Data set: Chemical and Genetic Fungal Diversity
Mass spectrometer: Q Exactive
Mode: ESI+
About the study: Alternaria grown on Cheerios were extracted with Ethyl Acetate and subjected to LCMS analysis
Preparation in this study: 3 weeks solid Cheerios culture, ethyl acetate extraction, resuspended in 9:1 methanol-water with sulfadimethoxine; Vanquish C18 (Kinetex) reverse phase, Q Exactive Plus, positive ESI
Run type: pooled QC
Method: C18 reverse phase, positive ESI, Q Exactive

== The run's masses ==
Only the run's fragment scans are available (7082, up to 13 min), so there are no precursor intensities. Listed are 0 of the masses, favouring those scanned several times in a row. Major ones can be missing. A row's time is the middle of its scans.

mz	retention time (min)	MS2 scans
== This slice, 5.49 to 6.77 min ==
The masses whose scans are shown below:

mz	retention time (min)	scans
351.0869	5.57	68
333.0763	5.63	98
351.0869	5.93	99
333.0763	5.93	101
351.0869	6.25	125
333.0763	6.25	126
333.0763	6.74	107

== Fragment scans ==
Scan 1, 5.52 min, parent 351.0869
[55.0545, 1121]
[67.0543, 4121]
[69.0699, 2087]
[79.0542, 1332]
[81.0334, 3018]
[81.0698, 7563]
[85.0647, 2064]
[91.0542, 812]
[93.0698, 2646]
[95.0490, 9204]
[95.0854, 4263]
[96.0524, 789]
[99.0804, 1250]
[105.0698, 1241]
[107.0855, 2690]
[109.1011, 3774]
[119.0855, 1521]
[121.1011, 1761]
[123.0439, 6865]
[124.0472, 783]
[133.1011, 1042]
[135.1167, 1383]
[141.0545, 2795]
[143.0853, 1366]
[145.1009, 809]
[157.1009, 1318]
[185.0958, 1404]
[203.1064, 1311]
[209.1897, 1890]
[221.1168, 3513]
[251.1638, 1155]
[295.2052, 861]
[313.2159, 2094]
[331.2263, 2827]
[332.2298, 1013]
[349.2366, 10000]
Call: Ion formula probably C20H15O6+. This ion alone may not settle the call.

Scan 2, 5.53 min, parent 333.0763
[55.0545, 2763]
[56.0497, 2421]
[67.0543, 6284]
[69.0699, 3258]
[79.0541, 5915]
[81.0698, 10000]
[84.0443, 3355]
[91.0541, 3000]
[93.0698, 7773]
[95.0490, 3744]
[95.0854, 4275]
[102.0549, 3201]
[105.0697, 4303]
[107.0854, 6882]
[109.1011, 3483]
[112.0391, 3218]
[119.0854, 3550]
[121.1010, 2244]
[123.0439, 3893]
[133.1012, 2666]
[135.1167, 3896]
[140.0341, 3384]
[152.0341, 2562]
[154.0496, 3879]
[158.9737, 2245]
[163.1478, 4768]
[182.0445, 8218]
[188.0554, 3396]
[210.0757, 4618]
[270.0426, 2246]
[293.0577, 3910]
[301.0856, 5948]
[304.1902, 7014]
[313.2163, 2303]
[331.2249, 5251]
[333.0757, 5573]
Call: The ion is C20H13O5+. This scan alone may not settle the call.

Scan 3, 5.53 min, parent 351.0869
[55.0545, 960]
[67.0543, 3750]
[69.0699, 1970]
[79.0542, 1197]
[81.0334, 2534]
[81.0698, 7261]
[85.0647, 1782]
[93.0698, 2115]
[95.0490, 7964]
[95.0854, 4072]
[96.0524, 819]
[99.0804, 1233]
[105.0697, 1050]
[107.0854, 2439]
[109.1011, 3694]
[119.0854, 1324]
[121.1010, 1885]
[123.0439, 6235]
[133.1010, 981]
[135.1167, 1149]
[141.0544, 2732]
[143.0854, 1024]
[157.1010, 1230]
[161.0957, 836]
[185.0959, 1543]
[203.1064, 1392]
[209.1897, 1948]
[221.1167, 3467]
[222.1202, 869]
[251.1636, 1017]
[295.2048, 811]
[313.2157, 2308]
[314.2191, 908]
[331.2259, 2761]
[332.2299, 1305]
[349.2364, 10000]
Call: Ion formula probably C20H15O6+. This ion alone may not settle the call.

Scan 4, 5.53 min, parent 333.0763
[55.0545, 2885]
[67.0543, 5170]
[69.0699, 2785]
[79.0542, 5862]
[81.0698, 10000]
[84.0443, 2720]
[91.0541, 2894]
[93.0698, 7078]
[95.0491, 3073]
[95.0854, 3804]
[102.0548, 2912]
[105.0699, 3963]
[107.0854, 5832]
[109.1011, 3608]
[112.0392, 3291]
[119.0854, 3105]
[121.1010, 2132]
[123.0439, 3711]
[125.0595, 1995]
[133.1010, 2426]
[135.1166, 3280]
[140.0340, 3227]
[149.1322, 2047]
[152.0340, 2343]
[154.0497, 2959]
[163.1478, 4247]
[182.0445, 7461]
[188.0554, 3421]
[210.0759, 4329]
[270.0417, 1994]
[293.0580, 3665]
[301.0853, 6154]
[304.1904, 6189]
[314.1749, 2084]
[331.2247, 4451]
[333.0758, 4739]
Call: The ion is C20H13O5+. This scan alone may not settle the call.

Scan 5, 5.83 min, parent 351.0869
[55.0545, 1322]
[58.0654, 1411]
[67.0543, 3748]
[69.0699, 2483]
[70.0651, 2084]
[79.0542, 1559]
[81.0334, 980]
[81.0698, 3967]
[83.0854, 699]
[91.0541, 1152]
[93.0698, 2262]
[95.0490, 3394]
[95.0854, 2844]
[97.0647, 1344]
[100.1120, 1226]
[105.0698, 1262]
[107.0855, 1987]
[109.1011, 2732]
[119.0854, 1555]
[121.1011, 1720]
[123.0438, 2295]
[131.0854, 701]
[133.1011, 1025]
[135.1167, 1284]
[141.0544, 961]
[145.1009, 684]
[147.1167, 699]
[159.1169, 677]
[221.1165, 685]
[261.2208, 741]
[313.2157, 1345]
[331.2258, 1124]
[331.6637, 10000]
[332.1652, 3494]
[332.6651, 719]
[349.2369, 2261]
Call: By mass alone: 147.1167 C11H15+, 145.1009 C11H13+, 135.1167 C10H15+, 133.1011 C10H13+, 131.0854 C10H11+, 121.1011 C9H13+, 119.0854 C9H11+, 109.1011 C8H13+, 107.0855 C8H11+, 105.0698 C8H9+, 100.1120 C6H14N+, 95.0854 C7H11+, 93.0698 C7H9+, 91.0541 C7H7+, 83.0854 C6H11+, 81.0698 C6H9+, 79.0542 C6H7+, 70.0651 C4H8N+, 69.0699 C5H9+, 67.0543 C5H7+, 58.0654 C3H8N+, 55.0545 C4H7+. No confident formula. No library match.

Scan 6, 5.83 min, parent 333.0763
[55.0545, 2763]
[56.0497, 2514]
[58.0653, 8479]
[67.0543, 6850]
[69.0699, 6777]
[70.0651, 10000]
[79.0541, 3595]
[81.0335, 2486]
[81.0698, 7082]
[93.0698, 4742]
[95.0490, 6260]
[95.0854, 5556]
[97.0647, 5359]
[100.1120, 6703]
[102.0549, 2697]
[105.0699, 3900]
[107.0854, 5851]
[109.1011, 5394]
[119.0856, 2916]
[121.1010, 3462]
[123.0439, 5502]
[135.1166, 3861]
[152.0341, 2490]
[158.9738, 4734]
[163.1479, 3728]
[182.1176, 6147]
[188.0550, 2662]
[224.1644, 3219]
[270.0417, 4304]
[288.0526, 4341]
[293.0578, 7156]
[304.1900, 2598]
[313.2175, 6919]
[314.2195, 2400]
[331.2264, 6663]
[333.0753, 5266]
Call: By mass alone: 121.1010 C9H13+, 119.0856 C9H11+, 109.1011 C8H13+, 107.0854 C8H11+, 105.0699 C8H9+, 102.0549 C4H8NO2+, 100.1120 C6H14N+, 95.0854 C7H11+, 93.0698 C7H9+, 81.0698 C6H9+, 79.0541 C6H7+, 70.0651 C4H8N+, 69.0699 C5H9+, 67.0543 C5H7+, 58.0653 C3H8N+, 56.0497 C3H6N+, 55.0545 C4H7+. No confident formula. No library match.

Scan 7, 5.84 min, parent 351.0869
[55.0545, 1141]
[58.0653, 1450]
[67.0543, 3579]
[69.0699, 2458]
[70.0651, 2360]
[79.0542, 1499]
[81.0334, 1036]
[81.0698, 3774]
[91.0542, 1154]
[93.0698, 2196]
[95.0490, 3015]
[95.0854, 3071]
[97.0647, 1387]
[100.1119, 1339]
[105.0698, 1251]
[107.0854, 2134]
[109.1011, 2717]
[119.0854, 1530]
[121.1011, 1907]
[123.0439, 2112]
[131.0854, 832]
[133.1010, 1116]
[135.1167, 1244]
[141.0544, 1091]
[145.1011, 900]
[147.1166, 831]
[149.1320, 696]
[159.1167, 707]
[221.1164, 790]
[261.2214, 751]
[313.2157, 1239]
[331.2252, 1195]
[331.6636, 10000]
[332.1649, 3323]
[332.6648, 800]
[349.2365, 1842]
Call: By mass alone: 149.1320 C11H17+, 147.1166 C11H15+, 145.1011 C11H13+, 135.1167 C10H15+, 133.1010 C10H13+, 131.0854 C10H11+, 121.1011 C9H13+, 119.0854 C9H11+, 109.1011 C8H13+, 107.0854 C8H11+, 105.0698 C8H9+, 100.1119 C6H14N+, 95.0854 C7H11+, 93.0698 C7H9+, 91.0542 C7H7+, 81.0698 C6H9+, 79.0542 C6H7+, 70.0651 C4H8N+, 69.0699 C5H9+, 67.0543 C5H7+, 58.0653 C3H8N+, 55.0545 C4H7+. No confident formula. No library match.

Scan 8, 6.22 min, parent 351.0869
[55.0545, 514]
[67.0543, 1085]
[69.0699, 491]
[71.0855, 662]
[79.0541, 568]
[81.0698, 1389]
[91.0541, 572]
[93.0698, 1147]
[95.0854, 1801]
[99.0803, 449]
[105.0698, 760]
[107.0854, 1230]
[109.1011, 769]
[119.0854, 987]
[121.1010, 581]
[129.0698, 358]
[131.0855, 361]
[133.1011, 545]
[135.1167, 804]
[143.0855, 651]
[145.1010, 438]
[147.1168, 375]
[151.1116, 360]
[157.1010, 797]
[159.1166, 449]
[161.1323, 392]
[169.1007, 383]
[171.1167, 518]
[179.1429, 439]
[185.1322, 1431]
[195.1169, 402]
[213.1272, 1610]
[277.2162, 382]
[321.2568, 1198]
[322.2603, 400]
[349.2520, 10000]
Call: By mass alone: 143.0855 C11H11+, 135.1167 C10H15+, 133.1011 C10H13+, 121.1010 C9H13+, 119.0854 C9H11+, 109.1011 C8H13+, 107.0854 C8H11+, 105.0698 C8H9+, 95.0854 C7H11+, 93.0698 C7H9+, 91.0541 C7H7+, 81.0698 C6H9+, 79.0541 C6H7+, 71.0855 C5H11+, 67.0543 C5H7+, 55.0545 C4H7+. No confident formula. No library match.

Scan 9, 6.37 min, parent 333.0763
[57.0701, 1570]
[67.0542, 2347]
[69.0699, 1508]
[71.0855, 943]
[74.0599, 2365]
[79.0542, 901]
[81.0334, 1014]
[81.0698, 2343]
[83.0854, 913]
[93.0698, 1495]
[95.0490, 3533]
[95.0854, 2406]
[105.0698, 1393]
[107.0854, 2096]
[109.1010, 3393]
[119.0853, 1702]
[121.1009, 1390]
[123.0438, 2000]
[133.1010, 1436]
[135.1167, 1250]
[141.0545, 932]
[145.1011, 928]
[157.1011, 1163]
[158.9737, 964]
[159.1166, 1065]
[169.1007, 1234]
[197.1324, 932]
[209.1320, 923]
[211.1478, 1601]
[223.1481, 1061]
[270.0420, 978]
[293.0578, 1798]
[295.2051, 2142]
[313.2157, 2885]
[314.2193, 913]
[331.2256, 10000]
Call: Ion formula probably C20H13O5+. This spectrum alone may not be enough to confirm it.

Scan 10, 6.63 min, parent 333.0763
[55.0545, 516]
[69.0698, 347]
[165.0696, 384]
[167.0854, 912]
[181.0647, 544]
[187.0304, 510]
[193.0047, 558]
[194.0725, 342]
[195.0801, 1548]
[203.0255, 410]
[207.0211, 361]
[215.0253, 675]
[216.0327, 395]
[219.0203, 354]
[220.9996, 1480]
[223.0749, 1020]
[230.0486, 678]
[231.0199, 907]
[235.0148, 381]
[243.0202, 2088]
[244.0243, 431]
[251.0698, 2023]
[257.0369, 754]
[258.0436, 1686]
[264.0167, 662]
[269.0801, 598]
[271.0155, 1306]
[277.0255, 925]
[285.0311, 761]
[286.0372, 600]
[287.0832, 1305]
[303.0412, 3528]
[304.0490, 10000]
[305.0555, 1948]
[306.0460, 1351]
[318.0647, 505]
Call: Reads as metal adduct ion.

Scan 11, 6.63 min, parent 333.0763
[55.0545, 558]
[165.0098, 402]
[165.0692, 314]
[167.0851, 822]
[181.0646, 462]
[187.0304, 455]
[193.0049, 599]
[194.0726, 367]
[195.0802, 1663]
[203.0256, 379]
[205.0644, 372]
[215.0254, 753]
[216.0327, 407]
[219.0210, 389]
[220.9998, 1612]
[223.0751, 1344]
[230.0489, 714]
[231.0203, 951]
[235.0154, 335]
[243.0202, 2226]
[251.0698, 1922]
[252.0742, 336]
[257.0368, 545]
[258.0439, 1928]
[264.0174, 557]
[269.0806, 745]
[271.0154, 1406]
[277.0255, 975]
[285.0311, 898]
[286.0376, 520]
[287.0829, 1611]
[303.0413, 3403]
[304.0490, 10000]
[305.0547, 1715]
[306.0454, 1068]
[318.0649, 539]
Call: Reads as metal adduct ion.

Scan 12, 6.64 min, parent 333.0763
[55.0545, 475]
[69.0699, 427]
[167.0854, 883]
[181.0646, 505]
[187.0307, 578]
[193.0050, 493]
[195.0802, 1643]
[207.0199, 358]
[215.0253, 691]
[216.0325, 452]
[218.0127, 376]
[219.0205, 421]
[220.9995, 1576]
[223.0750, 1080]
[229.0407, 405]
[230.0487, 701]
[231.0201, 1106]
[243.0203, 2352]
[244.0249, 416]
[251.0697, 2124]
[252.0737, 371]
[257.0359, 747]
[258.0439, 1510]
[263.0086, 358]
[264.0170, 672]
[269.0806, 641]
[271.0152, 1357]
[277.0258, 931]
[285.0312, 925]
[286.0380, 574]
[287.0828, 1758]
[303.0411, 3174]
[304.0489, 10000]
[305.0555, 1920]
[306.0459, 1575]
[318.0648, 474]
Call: Reads as metal adduct ion.

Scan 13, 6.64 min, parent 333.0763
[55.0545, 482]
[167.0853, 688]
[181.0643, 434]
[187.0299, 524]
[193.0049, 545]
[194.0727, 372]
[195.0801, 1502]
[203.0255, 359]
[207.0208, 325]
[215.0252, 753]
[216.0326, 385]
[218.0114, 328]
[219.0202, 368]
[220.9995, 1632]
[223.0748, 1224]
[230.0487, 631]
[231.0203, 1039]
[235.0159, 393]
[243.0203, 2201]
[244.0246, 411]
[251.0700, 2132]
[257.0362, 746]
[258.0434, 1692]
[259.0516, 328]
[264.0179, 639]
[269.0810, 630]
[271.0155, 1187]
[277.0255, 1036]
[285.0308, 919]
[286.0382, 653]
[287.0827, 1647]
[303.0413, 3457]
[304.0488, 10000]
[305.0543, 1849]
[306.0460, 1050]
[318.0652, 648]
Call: Reads as metal adduct ion.

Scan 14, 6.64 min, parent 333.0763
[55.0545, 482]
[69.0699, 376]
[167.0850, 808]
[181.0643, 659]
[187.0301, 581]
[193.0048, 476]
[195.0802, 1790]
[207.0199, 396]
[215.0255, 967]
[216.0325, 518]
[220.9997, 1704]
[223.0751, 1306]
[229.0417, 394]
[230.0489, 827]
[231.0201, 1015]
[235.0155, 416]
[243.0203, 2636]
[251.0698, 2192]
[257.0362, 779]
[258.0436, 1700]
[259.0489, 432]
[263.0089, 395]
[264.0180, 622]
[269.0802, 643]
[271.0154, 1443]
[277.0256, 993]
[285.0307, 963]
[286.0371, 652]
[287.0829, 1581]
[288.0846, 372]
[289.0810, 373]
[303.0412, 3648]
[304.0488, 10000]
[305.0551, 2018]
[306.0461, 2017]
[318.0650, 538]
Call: Reads as metal adduct ion.

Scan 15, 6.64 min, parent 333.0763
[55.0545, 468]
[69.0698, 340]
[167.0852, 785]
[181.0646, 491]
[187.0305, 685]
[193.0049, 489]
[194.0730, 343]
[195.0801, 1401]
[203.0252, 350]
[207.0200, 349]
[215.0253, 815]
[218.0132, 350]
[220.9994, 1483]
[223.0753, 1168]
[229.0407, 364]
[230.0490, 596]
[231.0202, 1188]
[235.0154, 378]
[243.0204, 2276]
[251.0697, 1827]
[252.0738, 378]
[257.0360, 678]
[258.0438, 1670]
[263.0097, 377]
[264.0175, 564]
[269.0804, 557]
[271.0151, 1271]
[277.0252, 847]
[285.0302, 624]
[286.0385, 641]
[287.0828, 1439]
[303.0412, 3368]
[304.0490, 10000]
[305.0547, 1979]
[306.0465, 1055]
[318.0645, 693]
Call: Reads as metal adduct ion.

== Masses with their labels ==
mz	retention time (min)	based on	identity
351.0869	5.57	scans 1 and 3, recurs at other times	tentatively C20H15O6+ (perhaps background, or a peak's tail)
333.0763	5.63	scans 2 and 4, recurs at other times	probably C20H13O5+ (perhaps background, or a peak's tail)
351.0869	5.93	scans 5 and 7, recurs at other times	unknown (perhaps background, or a peak's tail)
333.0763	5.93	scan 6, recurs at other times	unknown (perhaps background, or a peak's tail)
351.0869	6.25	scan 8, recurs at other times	unknown (perhaps background, or a peak's tail)
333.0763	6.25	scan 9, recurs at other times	tentatively C20H13O5+ (perhaps background, or a peak's tail)
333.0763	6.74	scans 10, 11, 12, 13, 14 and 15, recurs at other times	probably a metal adduct ion (perhaps background, or a peak's tail)